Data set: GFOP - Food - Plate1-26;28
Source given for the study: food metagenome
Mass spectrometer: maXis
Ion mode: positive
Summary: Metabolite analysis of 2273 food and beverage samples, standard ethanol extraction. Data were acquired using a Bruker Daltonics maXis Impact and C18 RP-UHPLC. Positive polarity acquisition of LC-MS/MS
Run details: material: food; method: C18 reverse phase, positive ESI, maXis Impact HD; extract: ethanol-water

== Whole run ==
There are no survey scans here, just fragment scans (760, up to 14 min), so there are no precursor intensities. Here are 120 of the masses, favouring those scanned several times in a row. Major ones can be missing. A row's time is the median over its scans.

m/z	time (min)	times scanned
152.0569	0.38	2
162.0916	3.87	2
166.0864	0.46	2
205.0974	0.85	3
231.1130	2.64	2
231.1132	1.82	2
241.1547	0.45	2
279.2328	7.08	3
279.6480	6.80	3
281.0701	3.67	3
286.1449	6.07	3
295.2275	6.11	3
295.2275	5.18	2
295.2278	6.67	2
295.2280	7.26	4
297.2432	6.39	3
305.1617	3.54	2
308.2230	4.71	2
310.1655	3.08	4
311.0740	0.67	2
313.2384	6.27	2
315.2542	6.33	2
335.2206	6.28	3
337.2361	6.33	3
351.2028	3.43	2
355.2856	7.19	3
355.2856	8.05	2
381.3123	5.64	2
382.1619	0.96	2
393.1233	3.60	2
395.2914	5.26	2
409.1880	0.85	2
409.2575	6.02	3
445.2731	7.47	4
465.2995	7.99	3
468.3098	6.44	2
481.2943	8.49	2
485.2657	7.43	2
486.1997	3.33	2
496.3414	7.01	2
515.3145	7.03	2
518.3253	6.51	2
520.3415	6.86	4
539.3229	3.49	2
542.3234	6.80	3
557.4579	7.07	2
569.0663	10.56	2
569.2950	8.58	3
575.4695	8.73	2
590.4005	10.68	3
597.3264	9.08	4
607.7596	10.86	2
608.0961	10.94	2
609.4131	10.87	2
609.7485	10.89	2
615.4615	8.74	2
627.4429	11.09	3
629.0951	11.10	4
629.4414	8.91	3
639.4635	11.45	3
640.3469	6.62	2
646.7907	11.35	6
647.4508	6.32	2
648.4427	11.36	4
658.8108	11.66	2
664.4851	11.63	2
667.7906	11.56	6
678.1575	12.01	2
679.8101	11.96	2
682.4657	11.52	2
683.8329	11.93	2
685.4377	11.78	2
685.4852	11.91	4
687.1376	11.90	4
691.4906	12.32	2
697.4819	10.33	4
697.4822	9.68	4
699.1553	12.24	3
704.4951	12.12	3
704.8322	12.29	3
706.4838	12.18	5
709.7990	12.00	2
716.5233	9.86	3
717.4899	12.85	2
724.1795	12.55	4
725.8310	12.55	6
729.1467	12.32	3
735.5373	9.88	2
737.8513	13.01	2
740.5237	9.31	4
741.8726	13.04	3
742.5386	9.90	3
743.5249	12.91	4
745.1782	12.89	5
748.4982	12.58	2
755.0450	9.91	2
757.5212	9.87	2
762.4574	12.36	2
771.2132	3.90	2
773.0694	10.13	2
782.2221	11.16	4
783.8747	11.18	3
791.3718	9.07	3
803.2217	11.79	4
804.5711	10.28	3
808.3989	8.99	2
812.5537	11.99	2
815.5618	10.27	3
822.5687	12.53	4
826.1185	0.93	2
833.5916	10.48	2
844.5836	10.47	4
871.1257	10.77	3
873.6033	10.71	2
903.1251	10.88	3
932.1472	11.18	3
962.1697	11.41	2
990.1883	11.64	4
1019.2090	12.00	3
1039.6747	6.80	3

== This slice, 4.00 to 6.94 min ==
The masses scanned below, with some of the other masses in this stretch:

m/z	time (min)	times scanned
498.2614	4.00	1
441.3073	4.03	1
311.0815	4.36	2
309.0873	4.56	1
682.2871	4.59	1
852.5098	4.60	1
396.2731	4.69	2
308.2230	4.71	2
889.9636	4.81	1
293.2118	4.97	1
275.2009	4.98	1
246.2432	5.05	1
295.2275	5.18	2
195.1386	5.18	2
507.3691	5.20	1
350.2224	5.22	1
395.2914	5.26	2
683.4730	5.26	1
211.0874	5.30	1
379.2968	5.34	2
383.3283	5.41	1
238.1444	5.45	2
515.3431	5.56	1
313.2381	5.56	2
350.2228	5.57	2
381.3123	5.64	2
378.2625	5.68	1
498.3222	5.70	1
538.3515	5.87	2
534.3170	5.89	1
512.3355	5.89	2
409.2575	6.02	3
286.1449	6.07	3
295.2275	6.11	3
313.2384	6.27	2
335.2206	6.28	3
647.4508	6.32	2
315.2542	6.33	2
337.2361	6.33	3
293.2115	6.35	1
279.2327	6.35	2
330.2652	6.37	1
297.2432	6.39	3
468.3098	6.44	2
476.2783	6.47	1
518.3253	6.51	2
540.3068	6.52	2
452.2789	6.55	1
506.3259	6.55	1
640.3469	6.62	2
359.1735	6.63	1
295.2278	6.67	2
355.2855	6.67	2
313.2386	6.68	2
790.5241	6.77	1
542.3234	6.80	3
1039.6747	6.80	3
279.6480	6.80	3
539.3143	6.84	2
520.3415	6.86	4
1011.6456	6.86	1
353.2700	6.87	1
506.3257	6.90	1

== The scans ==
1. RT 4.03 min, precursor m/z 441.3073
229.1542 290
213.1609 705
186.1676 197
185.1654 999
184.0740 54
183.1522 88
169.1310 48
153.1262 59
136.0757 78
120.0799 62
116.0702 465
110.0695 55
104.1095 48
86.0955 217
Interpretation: C22H41N4O5+; most likely C22H40N4O5 as [M+H]+. No structure assigned. Confidence 0.98.
Peak assignments: 213.1609 C11H21N2O2+; 185.1654 C10H21N2O+; 136.0757 C8H10NO+; 116.0702 C5H10NO2+

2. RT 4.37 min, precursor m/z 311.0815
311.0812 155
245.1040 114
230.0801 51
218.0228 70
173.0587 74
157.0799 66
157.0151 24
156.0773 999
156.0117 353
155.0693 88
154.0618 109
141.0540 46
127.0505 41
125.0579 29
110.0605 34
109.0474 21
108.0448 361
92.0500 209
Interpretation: [M+H]+ of C12H14N4O4S, probably Sulfadimethoxine, COc1cc(NS(=O)(=O)c2ccc(N)cc2)nc(OC)n1. Confidence 0.79. Likely class: Benzene and substituted derivatives.
Structure candidates for C12H14N4O4S [M+H]+, most likely first: Sulfadimethoxine, COc1cc(NS(=O)(=O)c2ccc(N)cc2)nc(OC)n1, p=0.79; sulphamoprine, COc1cc(OC)nc(NS(=O)(=O)c2ccc(N)cc2)n1, p=0.09; Sulfadoxine, COc1ncnc(NS(=O)(=O)c2ccc(N)cc2)c1OC, p=0.05; something else, p=0.07
Peak assignments: 311.0812 precursor; 245.1040 C12H13N4O2+ (loss of H2O2S); 218.0228 C6H8N3O4S+ (piece *S(=O)(=O)Nc1cc(OC)nc(OC)n1); 156.0773 C6H10N3O2+ (piece *Nc1cc(OC)nc(OC)n1); 156.0117 C6H6NO2S+ (piece *S(=O)(=O)c1ccc(N)cc1); 154.0618 C6H8N3O2+ (piece *Nc1cc(OC)nc(OC)n1); 127.0505 C5H7N2O2+; 108.0448 C6H6NO+; 92.0500 C6H6N+ (piece *c1ccc(N)cc1)

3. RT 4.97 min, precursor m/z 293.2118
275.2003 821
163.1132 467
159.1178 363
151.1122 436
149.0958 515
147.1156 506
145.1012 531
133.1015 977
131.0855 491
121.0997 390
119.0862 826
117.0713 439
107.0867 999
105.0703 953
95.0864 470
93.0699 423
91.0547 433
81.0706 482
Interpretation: C18H29O3+; most likely C18H28O3 as [M+H]+. No structure assigned. Confidence 0.76.
Peak assignments: 275.2003 C18H27O2+ (loss of H2O); 159.1178 C12H15+; 151.1122 C10H15O+; 149.0958 C10H13O+; 145.1012 C11H13+; 133.1015 C10H13+; 131.0855 C10H11+; 119.0862 C9H11+; 107.0867 C8H11+; 105.0703 C8H9+; 95.0864 C7H11+; 93.0699 C7H9+; 91.0547 C7H7+; 81.0706 C6H9+

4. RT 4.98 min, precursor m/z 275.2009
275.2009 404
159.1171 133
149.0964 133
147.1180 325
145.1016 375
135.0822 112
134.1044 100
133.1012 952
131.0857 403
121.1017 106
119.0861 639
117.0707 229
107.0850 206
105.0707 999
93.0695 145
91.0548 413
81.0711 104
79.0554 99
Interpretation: Comes out with scan 3, and together they fit one molecule, C18H28O3, as [M+H]+ there and [M+H-H2O]+ here. So this ion is probably C18H27O2+.
Peak assignments: 275.2009 precursor; 159.1171 C12H15+; 149.0964 C10H13O+; 147.1180 C11H15+; 145.1016 C11H13+; 133.1012 C10H13+; 131.0857 C10H11+; 121.1017 C9H13+; 119.0861 C9H11+; 117.0707 C9H9+; 107.0850 C8H11+; 105.0707 C8H9+; 93.0695 C7H9+; 91.0548 C7H7+; 79.0554 C6H7+

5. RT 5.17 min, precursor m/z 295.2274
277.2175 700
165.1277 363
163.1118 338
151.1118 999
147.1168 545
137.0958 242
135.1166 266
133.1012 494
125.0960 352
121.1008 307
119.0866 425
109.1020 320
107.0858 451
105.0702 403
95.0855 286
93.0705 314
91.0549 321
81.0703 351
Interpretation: Ion formula C18H31O3+; adduct and structure open. Confidence 1.00. Likely class: Fatty Acyls.
Peak assignments: 277.2175 C18H29O2+ (loss of H2O); 165.1277 C11H17O+; 163.1118 C11H15O+; 151.1118 C10H15O+; 147.1168 C11H15+; 137.0958 C9H13O+; 135.1166 C10H15+; 133.1012 C10H13+; 125.0960 C8H13O+; 121.1008 C9H13+; 119.0866 C9H11+; 109.1020 C8H13+; 107.0858 C8H11+; 105.0702 C8H9+; 95.0855 C7H11+; 93.0705 C7H9+; 91.0549 C7H7+; 81.0703 C6H9+

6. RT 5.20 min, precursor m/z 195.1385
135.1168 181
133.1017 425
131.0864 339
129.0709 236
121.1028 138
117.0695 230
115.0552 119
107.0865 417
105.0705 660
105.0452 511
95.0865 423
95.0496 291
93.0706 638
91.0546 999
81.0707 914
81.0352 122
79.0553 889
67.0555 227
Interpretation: Ion formula C12H19O2+; adduct and structure open. Confidence 1.00.
Peak assignments: 135.1168 C10H15+ (loss of C2H4O2); 133.1017 C10H13+ (loss of C2H6O2); 131.0864 C10H11+; 129.0709 C10H9+; 117.0695 C9H9+; 115.0552 C9H7+; 107.0865 C8H11+ (loss of C4H8O2); 105.0705 C8H9+ (loss of C4H10O2); 95.0865 C7H11+; 95.0496 C6H7O+; 93.0706 C7H9+; 91.0546 C7H7+; 81.0707 C6H9+; 79.0553 C6H7+

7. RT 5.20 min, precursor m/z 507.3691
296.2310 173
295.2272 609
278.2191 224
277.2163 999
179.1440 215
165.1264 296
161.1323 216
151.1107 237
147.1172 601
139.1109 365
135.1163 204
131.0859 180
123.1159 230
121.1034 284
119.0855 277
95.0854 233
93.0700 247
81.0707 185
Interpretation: Ion formula C30H51O6+; adduct and structure open. Confidence 0.98.
Peak assignments: 295.2272 C18H31O3+; 277.2163 C18H29O2+; 179.1440 C12H19O+; 161.1323 C12H17+; 147.1172 C11H15+; 135.1163 C10H15+; 131.0859 C10H11+; 119.0855 C9H11+; 95.0854 C7H11+; 93.0700 C7H9+; 81.0707 C6H9+

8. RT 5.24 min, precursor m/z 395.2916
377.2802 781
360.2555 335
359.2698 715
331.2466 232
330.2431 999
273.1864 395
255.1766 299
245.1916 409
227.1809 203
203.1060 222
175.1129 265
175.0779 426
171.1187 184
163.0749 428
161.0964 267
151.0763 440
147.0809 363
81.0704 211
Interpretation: C22H39N2O4+; most likely C22H38N2O4 as [M+H]+. No structure assigned. This scan alone may not settle the call. Confidence 0.75.
Peak assignments: 377.2802 C22H37N2O3+ (loss of H2O); 360.2555 C22H34NO3+ (loss of H2O + NH3); 359.2698 C22H35N2O2+ (loss of 2 H2O); 330.2431 C21H32NO2+; 245.1916 C17H25O+; 175.1129 C12H15O+; 163.0749 C10H11O2+; 161.0964 C11H13O+; 151.0763 C9H11O2+; 147.0809 C10H11O+; 81.0704 C6H9+

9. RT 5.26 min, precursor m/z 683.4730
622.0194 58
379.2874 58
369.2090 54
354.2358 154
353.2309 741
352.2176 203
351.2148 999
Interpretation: Tentative composition C36H68NaO10+. Confidence 0.52.
Peak assignments: 353.2309 C18H34NaO5+; 351.2148 C18H32NaO5+

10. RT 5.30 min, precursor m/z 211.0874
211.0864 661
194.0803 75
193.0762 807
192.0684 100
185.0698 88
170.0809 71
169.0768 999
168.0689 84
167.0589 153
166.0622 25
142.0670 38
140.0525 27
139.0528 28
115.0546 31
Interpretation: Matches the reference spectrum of 1-acetyl beta carboline. Formula C13H10N2O, ion [M+H]+, structure CC(=O)c1nccc2c1[nH]c1ccccc12.
Peak assignments: 211.0864 precursor; 193.0762 C13H9N2+ (loss of H2O); 192.0684 C13H8N2+•; 169.0768 C11H9N2+ (loss of C2H2O)

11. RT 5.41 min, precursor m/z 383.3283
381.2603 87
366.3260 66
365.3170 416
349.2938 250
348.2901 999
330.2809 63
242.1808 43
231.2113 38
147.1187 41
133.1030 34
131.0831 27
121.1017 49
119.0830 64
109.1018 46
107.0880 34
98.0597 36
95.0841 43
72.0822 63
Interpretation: C22H43N2O3+; most likely C22H42N2O3 as [M+H]+. No structure assigned. Confidence 0.85.
Peak assignments: 365.3170 C22H41N2O2+ (loss of H2O); 348.2901 C22H38NO2+ (loss of H2O + NH3); 330.2809 C22H36NO+ (loss of 2 H2O + NH3); 121.1017 C9H13+; 109.1018 C8H13+

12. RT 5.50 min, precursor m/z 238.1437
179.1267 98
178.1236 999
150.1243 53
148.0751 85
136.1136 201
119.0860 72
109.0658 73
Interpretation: C13H20NO3+; most likely C13H19NO3 as [M+H]+. No structure assigned. Confidence 0.86.
Peak assignments: 178.1236 C11H16NO+ (loss of C2H4O2); 119.0860 C9H11+; 109.0658 C7H9O+

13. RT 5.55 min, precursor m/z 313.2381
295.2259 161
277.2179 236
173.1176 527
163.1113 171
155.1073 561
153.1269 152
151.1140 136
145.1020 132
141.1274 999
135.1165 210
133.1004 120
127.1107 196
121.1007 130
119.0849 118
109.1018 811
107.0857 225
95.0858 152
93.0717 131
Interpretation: Ion formula C18H33O4+; adduct and structure open. Confidence 1.00.
Peak assignments: 277.2179 C18H29O2+ (loss of 2 H2O); 173.1176 C9H17O3+; 163.1113 C11H15O+; 155.1073 C9H15O2+; 153.1269 C10H17O+; 145.1020 C11H13+; 141.1274 C9H17O+; 135.1165 C10H15+; 121.1007 C9H13+; 119.0849 C9H11+; 109.1018 C8H13+; 107.0857 C8H11+; 95.0858 C7H11+

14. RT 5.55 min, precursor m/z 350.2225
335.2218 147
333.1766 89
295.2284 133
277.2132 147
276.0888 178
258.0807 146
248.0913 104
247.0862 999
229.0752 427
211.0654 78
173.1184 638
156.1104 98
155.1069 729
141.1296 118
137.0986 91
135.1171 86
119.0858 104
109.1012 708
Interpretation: Low-mass fragments fit 173.1184 C9H17O3+, 155.1069 C9H15O2+, 135.1171 C10H15+, 119.0858 C9H11+, 109.1012 C8H13+. No formula scored well. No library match.

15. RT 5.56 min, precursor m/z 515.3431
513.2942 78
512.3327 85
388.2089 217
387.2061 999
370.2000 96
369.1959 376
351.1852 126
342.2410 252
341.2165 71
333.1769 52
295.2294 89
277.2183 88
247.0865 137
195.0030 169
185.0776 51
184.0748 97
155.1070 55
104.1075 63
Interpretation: Low-mass fragments fit 155.1070 C9H15O2+, 104.1075 C5H14NO+. No formula scored well. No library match.

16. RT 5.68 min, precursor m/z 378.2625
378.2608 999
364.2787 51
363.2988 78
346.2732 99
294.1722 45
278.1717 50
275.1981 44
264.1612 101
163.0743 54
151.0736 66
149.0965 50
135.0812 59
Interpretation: Tentative composition C20H37NNaO4+. Another ion of the same compound would help confirm this.

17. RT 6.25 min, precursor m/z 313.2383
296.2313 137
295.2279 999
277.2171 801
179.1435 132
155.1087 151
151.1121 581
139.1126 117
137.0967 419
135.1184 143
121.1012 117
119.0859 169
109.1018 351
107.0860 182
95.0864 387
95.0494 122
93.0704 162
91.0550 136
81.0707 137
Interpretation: Level 3: related to FA 18:2;O, with +O (+15.9949 Da). Formula C18H32O4, [M+H]+. The scaffold is a hypothesis.
Peak assignments: 295.2279 C18H31O3+ (loss of H2O); 277.2171 C18H29O2+ (loss of 2 H2O); 179.1435 C12H19O+; 151.1121 C10H15O+; 139.1126 C9H15O+; 137.0967 C9H13O+; 121.1012 C9H13+; 119.0859 C9H11+; 109.1018 C8H13+; 107.0860 C8H11+; 95.0864 C7H11+; 95.0494 C6H7O+; 93.0704 C7H9+; 81.0707 C6H9+

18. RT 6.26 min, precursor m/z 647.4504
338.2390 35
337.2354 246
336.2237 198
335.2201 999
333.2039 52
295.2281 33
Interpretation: Comes out with scan 17, and the two masses fit one molecule, C18H32O4, as [M+H]+ there and [2M+Na]+ here. The ion is then C36H64NaO8+.
Peak assignments: 337.2354 C18H34NaO4+; 335.2201 C18H32NaO4+; 333.2039 C18H30NaO4+

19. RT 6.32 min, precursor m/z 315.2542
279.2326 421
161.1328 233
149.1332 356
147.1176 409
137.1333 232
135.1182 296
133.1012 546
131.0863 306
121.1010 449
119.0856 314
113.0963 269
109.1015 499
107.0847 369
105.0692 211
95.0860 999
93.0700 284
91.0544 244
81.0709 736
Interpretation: C18H35O4+; most likely C18H34O4 as [M+H]+. No structure assigned. Confidence 0.92.
Peak assignments: 279.2326 C18H31O2+ (loss of 2 H2O); 161.1328 C12H17+; 149.1332 C11H17+; 147.1176 C11H15+; 137.1333 C10H17+; 135.1182 C10H15+; 133.1012 C10H13+; 131.0863 C10H11+; 121.1010 C9H13+; 119.0856 C9H11+; 113.0963 C7H13O+; 109.1015 C8H13+; 105.0692 C8H9+; 95.0860 C7H11+; 93.0700 C7H9+; 91.0544 C7H7+; 81.0709 C6H9+

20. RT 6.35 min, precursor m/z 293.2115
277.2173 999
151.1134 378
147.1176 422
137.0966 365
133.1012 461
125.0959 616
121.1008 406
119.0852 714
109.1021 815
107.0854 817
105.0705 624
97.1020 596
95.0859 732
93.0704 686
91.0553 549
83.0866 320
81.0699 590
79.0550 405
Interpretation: Ion formula C18H29O3+; adduct and structure open. Confidence 1.00.
Peak assignments: 147.1176 C11H15+; 137.0966 C9H13O+; 133.1012 C10H13+; 125.0959 C8H13O+; 121.1008 C9H13+; 119.0852 C9H11+; 109.1021 C8H13+; 107.0854 C8H11+; 105.0705 C8H9+; 97.1020 C7H13+; 95.0859 C7H11+; 93.0704 C7H9+; 91.0553 C7H7+; 83.0866 C6H11+; 81.0699 C6H9+; 79.0550 C6H7+

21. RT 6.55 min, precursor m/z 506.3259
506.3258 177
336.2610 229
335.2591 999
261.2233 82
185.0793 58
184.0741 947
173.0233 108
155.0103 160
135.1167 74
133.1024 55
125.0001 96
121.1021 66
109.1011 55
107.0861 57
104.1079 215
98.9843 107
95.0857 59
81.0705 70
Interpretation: Fragments are those of a lysophosphatidylcholine. Mass fits LPC 17:2, C25H48NO7P, as [M+H]+. Double-bond position and branching are not determined.
Peak assignments: 506.3258 precursor; 335.2591 C21H35O3+; 184.0741 C5H15NO4P+; 155.0103 C3H8O5P+; 135.1167 C10H15+; 133.1024 C10H13+; 125.0001 C2H6O4P+; 121.1021 C9H13+; 109.1011 C8H13+; 107.0861 C8H11+; 104.1079 C5H14NO+; 98.9843 H4O4P+; 95.0857 C7H11+; 81.0705 C6H9+

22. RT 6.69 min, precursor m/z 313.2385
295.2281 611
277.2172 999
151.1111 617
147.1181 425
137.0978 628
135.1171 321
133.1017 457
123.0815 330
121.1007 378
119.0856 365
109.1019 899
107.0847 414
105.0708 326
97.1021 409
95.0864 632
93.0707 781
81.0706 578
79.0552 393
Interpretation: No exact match. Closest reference: FA 18:2;O3 ([M+H-H2O]+ 311.2217), shifted by +2.0157 (+H2). That gives C18H33O4+. Suggests two more hydrogens (a reduced form). The scaffold is a hypothesis.
Peak assignments: 295.2281 C18H31O3+ (loss of H2O); 277.2172 C18H29O2+ (loss of 2 H2O); 147.1181 C11H15+; 135.1171 C10H15+; 133.1017 C10H13+; 123.0815 C8H11O+; 121.1007 C9H13+; 119.0856 C9H11+; 109.1019 C8H13+; 105.0708 C8H9+; 97.1021 C7H13+; 95.0864 C7H11+; 93.0707 C7H9+; 81.0706 C6H9+; 79.0552 C6H7+

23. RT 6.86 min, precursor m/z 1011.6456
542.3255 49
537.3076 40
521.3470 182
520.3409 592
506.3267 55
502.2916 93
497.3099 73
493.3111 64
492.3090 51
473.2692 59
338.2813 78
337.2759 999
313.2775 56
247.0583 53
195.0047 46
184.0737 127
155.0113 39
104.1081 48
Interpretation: C50H97N2O14P2+; most likely C25H48NO7P as [2M+H]+. No structure assigned. Another ion of the same compound would help confirm this. Confidence 0.78.
Peak assignments: 492.3090 C24H47NO7P+; 337.2759 C21H37O3+; 247.0583 C6H16O8P+; 184.0737 C5H15NO4P+; 104.1081 C5H14NO+

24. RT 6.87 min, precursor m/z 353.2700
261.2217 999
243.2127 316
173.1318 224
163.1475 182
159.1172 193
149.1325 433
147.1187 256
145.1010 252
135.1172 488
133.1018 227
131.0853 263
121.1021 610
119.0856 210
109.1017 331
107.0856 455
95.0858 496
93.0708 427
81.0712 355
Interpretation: [M+H]+ of MG 18:3, C21H36O4. Confidence 0.92.
Peak assignments: 261.2217 C18H29O+ (loss of C3H8O3); 159.1172 C12H15+; 149.1325 C11H17+; 145.1010 C11H13+; 135.1172 C10H15+; 133.1018 C10H13+; 131.0853 C10H11+; 121.1021 C9H13+; 119.0856 C9H11+; 109.1017 C8H13+; 107.0856 C8H11+; 95.0858 C7H11+; 93.0708 C7H9+

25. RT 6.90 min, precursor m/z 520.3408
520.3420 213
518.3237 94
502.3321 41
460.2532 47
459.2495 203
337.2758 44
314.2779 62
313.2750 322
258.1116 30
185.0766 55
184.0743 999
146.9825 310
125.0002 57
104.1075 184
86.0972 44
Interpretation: Ion formula C26H51NO7P+; adduct and structure open. Confidence 1.00. Likely class: Glycerophospholipids.
Peak assignments: 520.3420 precursor; 502.3321 C26H49NO6P+ (loss of H2O); 337.2758 C21H37O3+; 313.2750 C19H37O3+; 184.0743 C5H15NO4P+; 125.0002 C2H6O4P+; 104.1075 C5H14NO+; 86.0972 C5H12N+

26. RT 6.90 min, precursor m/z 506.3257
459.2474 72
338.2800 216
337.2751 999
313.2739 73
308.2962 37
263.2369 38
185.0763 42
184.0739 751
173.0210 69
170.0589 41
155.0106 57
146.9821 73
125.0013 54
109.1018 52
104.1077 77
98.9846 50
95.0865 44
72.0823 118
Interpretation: Comes out with scan 23, and together they fit one molecule, C25H48NO7P, as [2M+H]+ there and [M+H]+ here. That would make the ion C25H49NO7P+.
Structure candidates for C25H48NO7P [M+H]+, most likely first: CCCCCC=CCC=CCCCCCCCC(=O)OCC(O)COP(=O)(O)OCCN(C)C (in silico), p=0.19; CCCCCC=CCC=CCCCCCCCC(=O)OC(CO)COP(=O)(O)OCCN(C)C, p=0.07; something else, p=0.74
Peak assignments: 337.2751 C21H37O3+; 313.2739 C19H37O3+; 184.0739 C5H15NO4P+; 173.0210 C3H10O6P+; 170.0589 C4H13NO4P+; 155.0106 C3H8O5P+; 109.1018 C8H13+; 104.1077 C5H14NO+; 98.9846 H4O4P+; 95.0865 C7H11+

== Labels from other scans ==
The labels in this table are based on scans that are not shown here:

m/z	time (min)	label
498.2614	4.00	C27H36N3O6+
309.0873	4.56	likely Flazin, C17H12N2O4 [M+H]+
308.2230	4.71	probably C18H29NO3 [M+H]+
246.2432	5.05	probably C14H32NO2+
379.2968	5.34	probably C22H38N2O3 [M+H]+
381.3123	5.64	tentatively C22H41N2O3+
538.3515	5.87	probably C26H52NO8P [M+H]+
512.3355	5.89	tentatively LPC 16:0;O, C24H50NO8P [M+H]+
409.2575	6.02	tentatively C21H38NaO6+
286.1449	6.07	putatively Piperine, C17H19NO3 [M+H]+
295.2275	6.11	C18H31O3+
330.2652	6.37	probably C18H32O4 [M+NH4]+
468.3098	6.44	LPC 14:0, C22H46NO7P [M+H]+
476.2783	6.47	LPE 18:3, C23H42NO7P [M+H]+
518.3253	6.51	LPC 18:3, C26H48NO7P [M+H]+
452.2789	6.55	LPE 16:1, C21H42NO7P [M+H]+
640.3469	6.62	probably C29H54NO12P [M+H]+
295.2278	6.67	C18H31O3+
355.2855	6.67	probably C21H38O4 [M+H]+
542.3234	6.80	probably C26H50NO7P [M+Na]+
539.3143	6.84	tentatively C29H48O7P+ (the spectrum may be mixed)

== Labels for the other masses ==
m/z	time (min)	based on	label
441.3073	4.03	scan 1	probably C22H40N4O5 [M+H]+
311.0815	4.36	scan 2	likely Sulfadimethoxine, C12H14N4O4S [M+H]+, often an added standard
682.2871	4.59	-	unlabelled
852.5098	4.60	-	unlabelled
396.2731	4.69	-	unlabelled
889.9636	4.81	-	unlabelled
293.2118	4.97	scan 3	probably C18H28O3 [M+H]+
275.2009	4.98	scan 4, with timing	probably [M+H-H2O]+ of the molecule that gives 293.2118 (C18H28O3)
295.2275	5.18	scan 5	C18H31O3+
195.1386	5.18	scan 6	C12H19O2+
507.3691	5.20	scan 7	C30H51O6+
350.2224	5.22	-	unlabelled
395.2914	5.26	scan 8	probably C22H38N2O4 [M+H]+
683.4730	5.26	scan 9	tentatively C36H68NaO10+
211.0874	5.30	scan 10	putatively 1-acetyl beta carboline, C13H10N2O [M+H]+
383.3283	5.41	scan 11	probably C22H42N2O3 [M+H]+
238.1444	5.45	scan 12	probably C13H19NO3 [M+H]+
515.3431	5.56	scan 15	unlabelled
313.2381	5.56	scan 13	C18H33O4+
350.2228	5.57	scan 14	unlabelled
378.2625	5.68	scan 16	tentatively C20H37NNaO4+
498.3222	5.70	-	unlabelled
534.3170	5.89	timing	probably [M+Na]+ of the molecule that gives 512.3355 (tentatively LPC 16:0;O)
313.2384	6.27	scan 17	probably C18H32O4 [M+H]+
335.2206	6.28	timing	probably [M+Na]+ of the molecule that gives 313.2384 (C18H32O4)
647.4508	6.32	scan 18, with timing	probably [2M+Na]+ of the molecule that gives 313.2384 (C18H32O4)
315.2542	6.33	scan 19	probably C18H34O4 [M+H]+
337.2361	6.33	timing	probably [M+Na]+ of the molecule that gives 315.2542 (C18H34O4)
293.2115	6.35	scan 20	C18H29O3+
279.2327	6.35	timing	probably [M+H-2H2O]+ of the molecule that gives 315.2542 (C18H34O4)
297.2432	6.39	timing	probably [M+H-H2O]+ of the molecule that gives 315.2542 (C18H34O4)
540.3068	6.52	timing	probably [M+Na]+ of the molecule that gives 518.3253 (LPC 18:3)
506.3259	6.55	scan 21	LPC 17:2, C25H48NO7P [M+H]+
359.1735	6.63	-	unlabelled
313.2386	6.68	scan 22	C18H33O4+
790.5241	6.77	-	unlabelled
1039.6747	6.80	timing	probably [2M+H]+ of the molecule that gives 542.3234 (C26H50NO7P)
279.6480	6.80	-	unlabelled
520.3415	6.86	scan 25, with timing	probably [M+H]+ of the molecule that gives 542.3234 (C26H50NO7P)
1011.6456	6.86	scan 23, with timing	probably [2M+H]+ of the molecule that gives 506.3257 (C25H48NO7P)
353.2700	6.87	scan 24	MG 18:3, C21H36O4 [M+H]+
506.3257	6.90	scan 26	probably C25H48NO7P [M+H]+

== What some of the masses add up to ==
- At 4.97 min, 2 masses probably come from one molecule, C18H28O3: 293.2118 [M+H]+ and 275.2009 [M+H-H2O]+.
- At 5.89 min, 2 masses probably come from one molecule, tentatively LPC 16:0;O (C24H50NO8P): 512.3355 [M+H]+ and 534.3170 [M+Na]+.
- At 6.27 min, 3 masses probably come from one molecule, C18H32O4: 313.2384 [M+H]+, 335.2206 [M+Na]+ and 647.4508 [2M+Na]+.
- At 6.33 min, 4 masses probably come from one molecule, C18H34O4: 315.2542 [M+H]+, 337.2361 [M+Na]+, 297.2432 [M+H-H2O]+ and 279.2327 [M+H-2H2O]+.
- At 6.51 min, 2 masses probably come from one molecule, LPC 18:3 (C26H48NO7P): 518.3253 [M+H]+ and 540.3068 [M+Na]+.
- At 6.80 min, 3 masses probably come from one molecule, C26H50NO7P: 542.3234 [M+Na]+, 520.3415 [M+H]+ and 1039.6747 [2M+H]+.
- At 6.90 min, 2 masses probably come from one molecule, C25H48NO7P: 506.3257 [M+H]+ and 1011.6456 [2M+H]+.